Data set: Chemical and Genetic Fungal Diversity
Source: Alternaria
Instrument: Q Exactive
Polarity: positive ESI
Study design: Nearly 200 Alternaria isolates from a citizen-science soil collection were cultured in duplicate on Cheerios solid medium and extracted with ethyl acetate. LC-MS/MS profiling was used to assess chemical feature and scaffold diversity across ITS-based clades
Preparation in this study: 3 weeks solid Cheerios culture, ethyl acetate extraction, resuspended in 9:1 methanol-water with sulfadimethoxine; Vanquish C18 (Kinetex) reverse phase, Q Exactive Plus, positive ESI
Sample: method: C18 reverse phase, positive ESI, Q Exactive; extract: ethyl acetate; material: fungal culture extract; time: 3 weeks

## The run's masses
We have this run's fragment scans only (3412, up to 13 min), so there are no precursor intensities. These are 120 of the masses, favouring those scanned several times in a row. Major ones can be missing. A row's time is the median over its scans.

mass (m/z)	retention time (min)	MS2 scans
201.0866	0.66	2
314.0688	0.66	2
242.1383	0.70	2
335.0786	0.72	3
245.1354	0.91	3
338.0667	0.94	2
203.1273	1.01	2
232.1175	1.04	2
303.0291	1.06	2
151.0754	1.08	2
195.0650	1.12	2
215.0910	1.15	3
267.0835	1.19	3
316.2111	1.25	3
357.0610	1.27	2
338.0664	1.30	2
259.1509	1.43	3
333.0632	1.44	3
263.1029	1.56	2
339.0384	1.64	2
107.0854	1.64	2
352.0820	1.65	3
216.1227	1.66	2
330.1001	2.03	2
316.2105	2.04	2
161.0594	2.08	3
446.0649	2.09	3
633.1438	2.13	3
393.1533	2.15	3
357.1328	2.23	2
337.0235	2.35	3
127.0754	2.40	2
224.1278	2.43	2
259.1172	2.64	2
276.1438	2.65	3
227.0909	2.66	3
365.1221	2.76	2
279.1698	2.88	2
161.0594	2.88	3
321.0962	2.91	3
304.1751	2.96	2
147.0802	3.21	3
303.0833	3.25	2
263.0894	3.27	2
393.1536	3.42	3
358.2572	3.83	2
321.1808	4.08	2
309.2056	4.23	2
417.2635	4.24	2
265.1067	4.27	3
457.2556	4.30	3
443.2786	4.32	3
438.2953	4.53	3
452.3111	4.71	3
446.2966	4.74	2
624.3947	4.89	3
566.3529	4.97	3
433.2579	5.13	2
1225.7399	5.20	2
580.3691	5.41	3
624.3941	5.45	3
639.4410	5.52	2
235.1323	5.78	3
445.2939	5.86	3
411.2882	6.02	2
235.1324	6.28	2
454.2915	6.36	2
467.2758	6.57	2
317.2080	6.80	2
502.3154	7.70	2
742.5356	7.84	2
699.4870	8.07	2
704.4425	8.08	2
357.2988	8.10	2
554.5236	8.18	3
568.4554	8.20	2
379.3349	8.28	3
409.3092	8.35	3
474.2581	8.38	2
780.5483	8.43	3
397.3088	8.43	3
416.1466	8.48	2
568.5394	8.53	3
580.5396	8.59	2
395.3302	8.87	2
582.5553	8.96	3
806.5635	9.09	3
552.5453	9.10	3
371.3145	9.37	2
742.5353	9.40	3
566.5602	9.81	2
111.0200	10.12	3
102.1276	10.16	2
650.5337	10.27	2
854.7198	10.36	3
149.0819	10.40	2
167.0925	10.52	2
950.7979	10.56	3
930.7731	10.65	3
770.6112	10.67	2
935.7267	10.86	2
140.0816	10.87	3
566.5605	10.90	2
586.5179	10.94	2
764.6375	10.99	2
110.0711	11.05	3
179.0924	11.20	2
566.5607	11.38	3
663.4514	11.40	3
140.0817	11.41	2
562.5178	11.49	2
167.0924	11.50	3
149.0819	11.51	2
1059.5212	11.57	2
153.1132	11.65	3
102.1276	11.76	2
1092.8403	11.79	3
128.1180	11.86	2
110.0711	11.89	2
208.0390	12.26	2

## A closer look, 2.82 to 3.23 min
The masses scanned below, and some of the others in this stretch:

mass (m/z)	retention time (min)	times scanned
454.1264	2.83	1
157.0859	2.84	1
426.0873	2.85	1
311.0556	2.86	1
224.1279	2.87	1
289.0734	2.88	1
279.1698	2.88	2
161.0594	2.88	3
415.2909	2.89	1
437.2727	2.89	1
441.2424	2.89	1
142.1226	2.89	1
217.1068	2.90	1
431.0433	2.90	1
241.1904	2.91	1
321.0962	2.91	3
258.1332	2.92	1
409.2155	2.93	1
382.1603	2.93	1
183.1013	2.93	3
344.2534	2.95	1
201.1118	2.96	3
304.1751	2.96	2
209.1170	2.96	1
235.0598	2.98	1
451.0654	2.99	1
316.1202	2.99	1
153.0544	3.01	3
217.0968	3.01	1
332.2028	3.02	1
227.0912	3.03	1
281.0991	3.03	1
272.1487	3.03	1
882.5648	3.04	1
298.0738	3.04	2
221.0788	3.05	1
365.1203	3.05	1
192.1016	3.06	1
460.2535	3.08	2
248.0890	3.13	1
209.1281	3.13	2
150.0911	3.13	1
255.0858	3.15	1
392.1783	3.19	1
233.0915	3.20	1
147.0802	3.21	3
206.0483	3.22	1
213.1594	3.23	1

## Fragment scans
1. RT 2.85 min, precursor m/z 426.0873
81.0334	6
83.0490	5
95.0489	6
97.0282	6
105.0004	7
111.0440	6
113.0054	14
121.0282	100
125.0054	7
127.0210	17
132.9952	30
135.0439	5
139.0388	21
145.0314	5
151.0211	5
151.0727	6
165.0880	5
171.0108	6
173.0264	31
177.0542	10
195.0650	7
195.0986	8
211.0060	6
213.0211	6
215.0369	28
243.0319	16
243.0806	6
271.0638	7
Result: Likely formula C15H20O9S2 ([M+NH4]+, ion C15H24NO9S2+). Confidence 0.81.
Fragment ions: 271.0638: C12H15O5S+; 243.0319: C10H11O5S+; 215.0369: C9H11O4S+; 213.0211: C9H9O4S+; 211.0060: C9H7O4S+; 195.0650: C10H11O4+; 177.0542: C10H9O3+; 173.0264: C7H9O3S+; 171.0108: C7H7O3S+; 151.0211: C8H7OS+; 145.0314: C6H9O2S+; 139.0388: C7H7O3+; 135.0439: C8H7O2+; 132.9952: C4H5O3S+; 127.0210: C6H7OS+; 125.0054: C6H5OS+; 121.0282: C7H5O2+; 113.0054: C5H5OS+; 111.0440: C6H7O2+; 105.0004: C3H5O2S+; 97.0282: C5H5O2+; 95.0489: C6H7O+; 83.0490: C5H7O+; 81.0334: C5H5O+

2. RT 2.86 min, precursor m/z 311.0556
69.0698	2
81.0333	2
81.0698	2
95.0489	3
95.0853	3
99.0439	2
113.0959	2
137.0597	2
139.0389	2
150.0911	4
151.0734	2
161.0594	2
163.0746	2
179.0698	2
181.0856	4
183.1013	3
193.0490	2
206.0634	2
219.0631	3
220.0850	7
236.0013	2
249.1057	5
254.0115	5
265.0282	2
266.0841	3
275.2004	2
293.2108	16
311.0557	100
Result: Ion formula probably C12H16NaO6S+. This ion alone may not settle the call.

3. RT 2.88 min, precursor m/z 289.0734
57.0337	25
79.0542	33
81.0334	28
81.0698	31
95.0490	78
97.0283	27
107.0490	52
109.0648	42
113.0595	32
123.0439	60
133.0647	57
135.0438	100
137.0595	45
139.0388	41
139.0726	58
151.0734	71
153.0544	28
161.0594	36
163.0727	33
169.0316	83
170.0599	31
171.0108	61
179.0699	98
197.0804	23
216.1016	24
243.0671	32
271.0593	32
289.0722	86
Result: Ion formula probably C12H17O6S+. Confidence 0.89.
Fragment ions: 289.0722: precursor; 197.0804: C10H13O4+ (loss of C2H4O2S); 179.0699: C10H11O3+; 171.0108: C7H7O3S+; 169.0316: C8H9O2S+; 161.0594: C10H9O2+; 153.0544: C8H9O3+; 139.0388: C7H7O3+; 137.0595: C8H9O2+; 135.0438: C8H7O2+; 133.0647: C9H9O+; 123.0439: C7H7O2+; 113.0595: C6H9O2+; 109.0648: C7H9O+; 107.0490: C7H7O+; 97.0283: C5H5O2+; 95.0490: C6H7O+; 81.0698: C6H9+; 81.0334: C5H5O+; 79.0542: C6H7+; 57.0337: C3H5O+

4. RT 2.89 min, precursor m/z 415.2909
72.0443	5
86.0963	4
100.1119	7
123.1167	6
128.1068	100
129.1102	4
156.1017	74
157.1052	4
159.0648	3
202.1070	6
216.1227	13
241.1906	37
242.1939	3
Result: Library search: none. Ranked ion formulas (unconfirmed): C20H39N4O5+, score 0.52. If right, neutral C20H38N4O5, [M+H]+. If C20H39N4O5+: assigned product ions: 241.1906 C13H25N2O2+, 216.1227 C10H18NO4+, 202.1070 C9H16NO4+, 156.1017 C8H14NO2+, 128.1068 C7H14NO+, 123.1167 C9H15+, 100.1119 C6H14N+, 72.0443 C3H6NO+.

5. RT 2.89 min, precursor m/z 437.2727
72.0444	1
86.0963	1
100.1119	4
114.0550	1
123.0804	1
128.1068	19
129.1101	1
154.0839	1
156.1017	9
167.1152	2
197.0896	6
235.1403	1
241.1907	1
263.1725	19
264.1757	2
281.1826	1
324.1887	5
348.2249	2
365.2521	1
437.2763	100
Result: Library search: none. No confident formula. Fragments with one fitting formula: 156.1017 C8H14NO2+, 128.1068 C7H14NO+, 100.1119 C6H14N+, 86.0963 C5H12N+, 72.0444 C3H6NO+.

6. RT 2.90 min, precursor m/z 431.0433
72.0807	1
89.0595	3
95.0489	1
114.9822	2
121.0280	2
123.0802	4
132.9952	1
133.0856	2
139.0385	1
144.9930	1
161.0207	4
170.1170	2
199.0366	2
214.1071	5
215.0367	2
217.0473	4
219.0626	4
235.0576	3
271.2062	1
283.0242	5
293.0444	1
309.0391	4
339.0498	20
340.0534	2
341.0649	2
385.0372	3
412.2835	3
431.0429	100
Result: Appears at about the same time as scan 1, and the two masses fit one molecule, C15H20O9S2, as [M+NH4]+ there and [M+Na]+ here. The ion is then C15H20NaO9S2+.
Fragment ions: 431.0429: precursor; 385.0372: C14H18NaO7S2+ (loss of CH2O2); 341.0649: C13H18NaO7S+ (loss of C2H2O2S); 339.0498: C13H16NaO7S+ (loss of C2H4O2S); 309.0391: C12H14NaO6S+; 293.0444: C12H14NaO5S+; 283.0242: C10H12NaO6S+; 219.0626: C10H12NaO4+; 217.0473: C10H10NaO4+; 215.0367: C9H11O4S+; 199.0366: C10H8NaO3+; 161.0207: C7H6NaO3+; 144.9930: C3H6NaO3S+; 139.0385: C7H7O3+; 133.0856: C6H13O3+; 132.9952: C4H5O3S+; 123.0802: C8H11O+; 121.0280: C7H5O2+; 114.9822: C2H4NaO2S+; 95.0489: C6H7O+; 89.0595: C4H9O2+

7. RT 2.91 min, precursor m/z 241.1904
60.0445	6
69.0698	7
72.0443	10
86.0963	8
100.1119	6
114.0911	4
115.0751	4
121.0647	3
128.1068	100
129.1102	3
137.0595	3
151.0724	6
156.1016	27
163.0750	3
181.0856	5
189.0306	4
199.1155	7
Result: Ion formula probably C13H25N2O2+. Confidence 0.68.
Fragment ions: 156.1016: C8H14NO2+ (loss of C5H11N); 128.1068: C7H14NO+; 100.1119: C6H14N+; 86.0963: C5H12N+; 72.0443: C3H6NO+; 69.0698: C5H9+; 60.0445: C2H6NO+

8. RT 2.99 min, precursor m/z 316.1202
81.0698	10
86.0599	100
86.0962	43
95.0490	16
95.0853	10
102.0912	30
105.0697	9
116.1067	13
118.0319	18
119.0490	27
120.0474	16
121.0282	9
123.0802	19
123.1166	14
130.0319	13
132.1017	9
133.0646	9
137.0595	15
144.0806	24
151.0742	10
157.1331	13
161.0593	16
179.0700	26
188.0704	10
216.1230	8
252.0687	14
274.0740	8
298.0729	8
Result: Likely formula C14H21NO5S ([M+H]+, ion C14H22NO5S+). Confidence 0.80.
Fragment ions: 274.0740: C11H16NO5S+ (loss of C3H6); 252.0687: C12H14NO3S+; 216.1230: C10H18NO4+ (loss of C4H4OS); 188.0704: C11H10NO2+; 179.0700: C10H11O3+; 161.0593: C10H9O2+; 151.0742: C9H11O2+; 144.0806: C10H10N+; 137.0595: C8H9O2+; 133.0646: C9H9O+; 132.1017: C6H14NO2+; 130.0319: C5H8NOS+; 123.1166: C9H15+; 123.0802: C8H11O+; 121.0282: C7H5O2+; 120.0474: C4H10NOS+; 119.0490: C8H7O+; 118.0319: C4H8NOS+; 116.1067: C6H14NO+; 105.0697: C8H9+; 102.0912: C5H12NO+; 95.0853: C7H11+; 95.0490: C6H7O+; 86.0962: C5H12N+; 86.0599: C4H8NO+; 81.0698: C6H9+

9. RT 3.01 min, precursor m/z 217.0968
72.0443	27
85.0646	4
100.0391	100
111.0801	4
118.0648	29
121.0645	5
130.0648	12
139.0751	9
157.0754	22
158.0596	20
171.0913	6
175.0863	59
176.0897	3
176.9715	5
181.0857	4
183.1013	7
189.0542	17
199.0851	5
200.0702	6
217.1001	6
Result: [M+H]+ of C12H12N2O2; best candidate, uncertain: N-Acetyl-beta-oxotryptamine, CC(=O)NCC(=O)c1c[nH]c2ccccc12. Confidence 0.69. Class: Indoles and derivatives.
Possible structures for C12H12N2O2 [M+H]+ (probability): N-Acetyl-beta-oxotryptamine, CC(=O)NCC(=O)c1c[nH]c2ccccc12: 0.69; N-[(1S)-1-(1H-indol-3-yl)-2-oxoethyl]acetamide, CC(=O)NC(C=O)c1c[nH]c2ccccc12: 0.04; none of these: 0.27
Fragment ions: 200.0702: C12H10NO2+ (loss of NH3); 175.0863: C10H11N2O+ (loss of C2H2O); 171.0913: C11H11N2+ (loss of CH2O2); 158.0596: C10H8NO+ (loss of C2H5NO); 157.0754: C10H9N2+ (loss of C2H4O2); 139.0751: C8H11O2+ (loss of C4H2N2); 130.0648: C9H8N+ (loss of C3H5NO2); 121.0645: C8H9O+ (loss of C4H4N2O); 118.0648: C8H8N+ (loss of C4H5NO2); 100.0391: C4H6NO2+; 85.0646: C5H9O+; 72.0443: C3H6NO+

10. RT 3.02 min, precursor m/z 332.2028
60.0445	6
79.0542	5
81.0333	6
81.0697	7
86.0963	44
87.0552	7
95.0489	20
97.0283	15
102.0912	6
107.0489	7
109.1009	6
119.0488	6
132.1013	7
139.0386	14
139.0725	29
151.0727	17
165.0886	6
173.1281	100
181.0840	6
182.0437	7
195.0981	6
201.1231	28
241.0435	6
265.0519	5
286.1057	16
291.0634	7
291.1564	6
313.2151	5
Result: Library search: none. No confident formula. Fragments with one fitting formula: 132.1013 C6H14NO2+, 109.1009 C8H13+, 107.0489 C7H7O+, 102.0912 C5H12NO+, 97.0283 C5H5O2+, 95.0489 C6H7O+, 87.0552 C3H7N2O+, 86.0963 C5H12N+, 81.0697 C6H9+, 81.0333 C5H5O+, 79.0542 C6H7+, 60.0445 C2H6NO+. Often a marker: 86.0963 (leucine or isoleucine immonium); isomers are possible.

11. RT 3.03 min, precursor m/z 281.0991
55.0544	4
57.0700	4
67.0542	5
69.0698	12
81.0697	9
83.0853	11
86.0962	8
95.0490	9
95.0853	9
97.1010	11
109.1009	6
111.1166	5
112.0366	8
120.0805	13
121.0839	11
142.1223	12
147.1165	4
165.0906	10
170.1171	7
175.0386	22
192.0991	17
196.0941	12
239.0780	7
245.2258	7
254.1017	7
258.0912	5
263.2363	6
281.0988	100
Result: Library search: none. No confident formula. Fragments with one fitting formula: 120.0805 C8H10N+, 111.1166 C8H15+, 109.1009 C8H13+, 97.1010 C7H13+, 95.0853 C7H11+, 95.0490 C6H7O+, 86.0962 C5H12N+, 83.0853 C6H11+, 81.0697 C6H9+, 69.0698 C5H9+, 67.0542 C5H7+, 57.0700 C4H9+, 55.0544 C4H7+. Often a marker: 120.0805 (phenylalanine immonium), 86.0962 (leucine or isoleucine immonium); isomers are possible.

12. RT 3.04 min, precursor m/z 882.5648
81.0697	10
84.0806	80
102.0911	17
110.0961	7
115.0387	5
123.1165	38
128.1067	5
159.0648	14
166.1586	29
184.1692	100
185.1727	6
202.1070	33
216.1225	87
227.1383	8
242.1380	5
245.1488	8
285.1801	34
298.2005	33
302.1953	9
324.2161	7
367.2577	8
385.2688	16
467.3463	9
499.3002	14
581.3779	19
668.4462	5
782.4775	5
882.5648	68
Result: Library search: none. No confident formula. Fragments with one fitting formula: 166.1586 C11H20N+, 159.0648 C7H11O4+, 128.1067 C7H14NO+, 123.1165 C9H15+, 115.0387 C5H7O3+, 110.0961 C7H12N+, 102.0911 C5H12NO+, 84.0806 C5H10N+, 81.0697 C6H9+. Often a marker: 84.0806 (lysine or pipecolate immonium); isomers are possible.

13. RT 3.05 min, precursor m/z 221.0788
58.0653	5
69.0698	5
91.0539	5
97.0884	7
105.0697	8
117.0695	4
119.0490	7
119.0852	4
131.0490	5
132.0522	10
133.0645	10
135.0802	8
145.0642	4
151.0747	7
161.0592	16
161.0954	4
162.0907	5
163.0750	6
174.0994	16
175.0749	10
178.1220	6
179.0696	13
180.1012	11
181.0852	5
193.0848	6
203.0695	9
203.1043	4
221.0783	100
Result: Ion formula probably C10H14NaO4+. This scan alone may not settle the call. Confidence 0.60.
Fragment ions: 221.0783: precursor; 181.0852: C10H13O3+ (loss of HNaO); 179.0696: C10H11O3+; 163.0750: C10H11O2+; 161.0592: C10H9O2+; 151.0747: C9H11O2+ (loss of CH3NaO2); 145.0642: C10H9O+; 135.0802: C9H11O+ (loss of CH3NaO3); 133.0645: C9H9O+; 131.0490: C9H7O+; 119.0852: C9H11+; 119.0490: C8H7O+; 117.0695: C9H9+; 105.0697: C8H9+; 91.0539: C7H7+; 69.0698: C5H9+

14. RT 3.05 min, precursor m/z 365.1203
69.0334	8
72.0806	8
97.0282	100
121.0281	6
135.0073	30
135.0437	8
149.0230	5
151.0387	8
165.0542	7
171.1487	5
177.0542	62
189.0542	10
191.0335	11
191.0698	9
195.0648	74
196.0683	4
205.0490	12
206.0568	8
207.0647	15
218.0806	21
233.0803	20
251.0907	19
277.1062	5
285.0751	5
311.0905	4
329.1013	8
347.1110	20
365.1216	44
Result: Likely formula C18H20O8 ([M+H]+, ion C18H21O8+). Confidence 0.81.
Fragment ions: 365.1216: precursor; 347.1110: C18H19O7+ (loss of H2O); 329.1013: C18H17O6+ (loss of 2 H2O); 311.0905: C18H15O5+ (loss of 3 H2O); 285.0751: C16H13O5+; 277.1062: C15H17O5+ (loss of C3H4O3); 251.0907: C13H15O5+; 233.0803: C13H13O4+; 207.0647: C11H11O4+; 205.0490: C11H9O4+; 195.0648: C10H11O4+; 191.0698: C11H11O3+; 191.0335: C10H7O4+; 189.0542: C11H9O3+; 177.0542: C10H9O3+; 165.0542: C9H9O3+; 151.0387: C8H7O3+; 149.0230: C8H5O3+; 135.0437: C8H7O2+; 121.0281: C7H5O2+; 97.0282: C5H5O2+; 69.0334: C4H5O+

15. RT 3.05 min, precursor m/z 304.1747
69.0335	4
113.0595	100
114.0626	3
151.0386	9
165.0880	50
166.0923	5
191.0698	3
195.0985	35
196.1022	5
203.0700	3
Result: [M+NH4]+ of C14H22O6, probably C=C(C)C(=O)OCCOCCOCCOC(=O)C(=C)C. Confidence 0.73.
Possible structures for C14H22O6 [M+NH4]+ (probability): C=C(C)C(=O)OCCOCCOCCOC(=O)C(=C)C: 0.73; none of these: 0.27
Fragment ions: 151.0386: C8H7O3+; 113.0595: C6H9O2+

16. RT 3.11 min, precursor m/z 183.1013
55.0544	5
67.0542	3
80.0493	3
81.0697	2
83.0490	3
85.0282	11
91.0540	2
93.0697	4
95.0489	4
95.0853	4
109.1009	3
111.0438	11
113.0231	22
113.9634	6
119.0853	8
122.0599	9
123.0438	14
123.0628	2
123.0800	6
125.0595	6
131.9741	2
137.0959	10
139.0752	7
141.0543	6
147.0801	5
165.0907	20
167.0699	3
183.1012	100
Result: The ion is C10H15O3+. Confidence 1.00.
Fragment ions: 183.1012: precursor; 167.0699: C9H11O3+ (loss of CH4); 165.0907: C10H13O2+ (loss of H2O); 147.0801: C10H11O+ (loss of 2 H2O); 141.0543: C7H9O3+ (loss of C3H6); 139.0752: C8H11O2+ (loss of C2H4O); 137.0959: C9H13O+ (loss of CH2O2); 125.0595: C7H9O2+ (loss of C3H6O); 123.0800: C8H11O+ (loss of C2H4O2); 123.0438: C7H7O2+ (loss of C3H8O); 119.0853: C9H11+ (loss of CH2O2 + H2O); 113.0231: C5H5O3+ (loss of C5H10); 111.0438: C6H7O2+ (loss of C4H8O); 109.1009: C8H13+ (loss of C2H2O3); 95.0853: C7H11+ (loss of C3H4O3); 95.0489: C6H7O+ (loss of C4H8O2); 93.0697: C7H9+ (loss of C3H6O3); 91.0540: C7H7+ (loss of C3H8O3); 85.0282: C4H5O2+ (loss of C6H10O); 83.0490: C5H7O+; 81.0697: C6H9+; 67.0542: C5H7+; 55.0544: C4H7+

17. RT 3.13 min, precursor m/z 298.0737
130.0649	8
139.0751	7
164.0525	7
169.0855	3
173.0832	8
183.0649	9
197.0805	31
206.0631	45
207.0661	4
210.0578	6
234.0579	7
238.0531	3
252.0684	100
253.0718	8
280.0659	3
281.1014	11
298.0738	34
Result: Likely formula C13H15NO5S ([M+H]+, ion C13H16NO5S+). Confidence 0.93.
Fragment ions: 298.0738: precursor; 252.0684: C12H14NO3S+ (loss of CH2O2); 234.0579: C12H12NO2S+ (loss of CH2O2 + H2O); 210.0578: C10H12NO2S+ (loss of C3H4O3); 206.0631: C11H12NOS+ (loss of C2H4O4); 197.0805: C10H13O4+; 183.0649: C9H11O4+; 164.0525: C9H10NS+; 139.0751: C8H11O2+; 130.0649: C9H8N+

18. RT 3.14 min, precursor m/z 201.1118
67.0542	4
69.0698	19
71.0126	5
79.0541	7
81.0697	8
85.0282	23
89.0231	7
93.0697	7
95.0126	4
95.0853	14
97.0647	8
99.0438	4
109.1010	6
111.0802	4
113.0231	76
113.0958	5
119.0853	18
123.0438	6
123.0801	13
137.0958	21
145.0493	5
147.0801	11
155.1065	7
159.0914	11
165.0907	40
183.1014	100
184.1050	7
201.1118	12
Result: The ion is C10H17O4+. Confidence 1.00.
Fragment ions: 201.1118: precursor; 183.1014: C10H15O3+ (loss of H2O); 165.0907: C10H13O2+ (loss of 2 H2O); 155.1065: C9H15O2+ (loss of CH2O2); 147.0801: C10H11O+ (loss of 3 H2O); 145.0493: C6H9O4+ (loss of C4H8); 137.0958: C9H13O+ (loss of CH2O2 + H2O); 123.0801: C8H11O+ (loss of C2H6O3); 123.0438: C7H7O2+; 119.0853: C9H11+; 113.0958: C7H13O+ (loss of C3H4O3); 113.0231: C5H5O3+ (loss of C5H12O); 111.0802: C7H11O+ (loss of C3H6O3); 109.1010: C8H13+ (loss of C2H4O4); 99.0438: C5H7O2+; 97.0647: C6H9O+; 95.0853: C7H11+; 95.0126: C5H3O2+; 93.0697: C7H9+; 89.0231: C3H5O3+; 85.0282: C4H5O2+; 81.0697: C6H9+; 79.0541: C6H7+; 71.0126: C3H3O2+; 69.0698: C5H9+; 67.0542: C5H7+

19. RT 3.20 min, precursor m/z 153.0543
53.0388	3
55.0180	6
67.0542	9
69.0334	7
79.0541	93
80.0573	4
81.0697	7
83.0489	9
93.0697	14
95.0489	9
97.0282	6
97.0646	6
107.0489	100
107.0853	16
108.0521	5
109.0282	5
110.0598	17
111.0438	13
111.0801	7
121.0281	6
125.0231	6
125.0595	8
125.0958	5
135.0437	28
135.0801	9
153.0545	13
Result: Likely formula C8H8O3 ([M+H]+, ion C8H9O3+). Confidence 0.96.
Possible structures for C8H8O3 [M+H]+ (probability): 6,8a-dihydro-4aH-pyrano[3,2-b]pyran-2-one, O=C1C=CC2OCC=CC2O1: 0.06; CC1OC1C=C1C=CC(=O)O1 (in silico): 0.06; 5-[(E)-4-hydroxybut-2-enylidene]furan-2-one, O=C1C=CC(=CC=CCO)O1: 0.03; none of these: 0.85
Fragment ions: 153.0545: precursor; 135.0437: C8H7O2+ (loss of H2O); 125.0595: C7H9O2+ (loss of CO); 125.0231: C6H5O3+ (loss of C2H4); 121.0281: C7H5O2+ (loss of CH4O); 111.0438: C6H7O2+ (loss of C2H2O); 109.0282: C6H5O2+ (loss of C2H4O); 107.0489: C7H7O+ (loss of CH2O2); 97.0646: C6H9O+ (loss of C2O2); 97.0282: C5H5O2+ (loss of C3H4O); 95.0489: C6H7O+ (loss of C2H2O2); 83.0489: C5H7O+ (loss of C3H2O2); 81.0697: C6H9+ (loss of C2O3); 79.0541: C6H7+ (loss of C2H2O3); 69.0334: C4H5O+ (loss of C4H4O2); 67.0542: C5H7+ (loss of C3H2O3); 55.0180: C3H3O+ (loss of C5H6O2)

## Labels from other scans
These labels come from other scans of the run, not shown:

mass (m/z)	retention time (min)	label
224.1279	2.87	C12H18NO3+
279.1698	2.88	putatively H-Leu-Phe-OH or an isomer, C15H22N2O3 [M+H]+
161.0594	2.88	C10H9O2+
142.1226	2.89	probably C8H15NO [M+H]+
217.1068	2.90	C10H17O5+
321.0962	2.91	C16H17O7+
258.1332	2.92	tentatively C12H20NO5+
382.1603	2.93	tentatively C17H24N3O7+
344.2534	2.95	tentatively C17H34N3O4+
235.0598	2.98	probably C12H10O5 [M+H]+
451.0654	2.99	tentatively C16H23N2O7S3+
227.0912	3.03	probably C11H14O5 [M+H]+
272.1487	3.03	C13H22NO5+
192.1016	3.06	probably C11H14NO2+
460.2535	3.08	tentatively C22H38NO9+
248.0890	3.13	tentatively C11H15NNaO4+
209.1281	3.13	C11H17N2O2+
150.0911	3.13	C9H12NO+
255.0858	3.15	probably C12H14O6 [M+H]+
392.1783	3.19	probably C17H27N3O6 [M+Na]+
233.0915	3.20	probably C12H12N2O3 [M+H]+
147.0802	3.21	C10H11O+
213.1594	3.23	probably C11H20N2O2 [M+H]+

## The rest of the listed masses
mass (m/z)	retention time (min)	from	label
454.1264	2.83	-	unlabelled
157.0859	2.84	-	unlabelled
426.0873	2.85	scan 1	probably C15H20O9S2 [M+NH4]+
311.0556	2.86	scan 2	tentatively C12H16NaO6S+
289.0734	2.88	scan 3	tentatively C12H17O6S+
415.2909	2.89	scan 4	unlabelled
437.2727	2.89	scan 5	unlabelled
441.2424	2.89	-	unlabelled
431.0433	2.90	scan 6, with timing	probably [M+Na]+ of the molecule that gives 426.0873 (C15H20O9S2)
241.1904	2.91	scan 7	tentatively C13H25N2O2+
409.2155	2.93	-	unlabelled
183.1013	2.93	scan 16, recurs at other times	C10H15O3+ (perhaps background, or a peak's tail)
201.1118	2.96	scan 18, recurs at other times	C10H17O4+ (perhaps background, or a peak's tail)
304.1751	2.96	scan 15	likely C=C(C)C(=O)OCCOCCOCCOC(=O)C(=C)C, C14H22O6 [M+NH4]+, usually a lab contaminant
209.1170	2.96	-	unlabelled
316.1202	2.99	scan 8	probably C14H21NO5S [M+H]+
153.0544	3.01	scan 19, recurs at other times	probably C8H8O3 [M+H]+ (perhaps background, or a peak's tail)
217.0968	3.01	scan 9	tentatively N-Acetyl-beta-oxotryptamine, C12H12N2O2 [M+H]+
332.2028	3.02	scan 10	unlabelled
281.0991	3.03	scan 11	unlabelled
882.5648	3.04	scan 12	unlabelled
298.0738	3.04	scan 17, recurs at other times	probably C13H15NO5S [M+H]+ (perhaps background, or a peak's tail)
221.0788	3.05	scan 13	tentatively C10H14NaO4+
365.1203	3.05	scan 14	probably C18H20O8 [M+H]+
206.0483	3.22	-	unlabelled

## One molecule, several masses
- At 2.85 min, 2 masses probably come from one molecule, C15H20O9S2: 426.0873 [M+NH4]+ and 431.0433 [M+Na]+.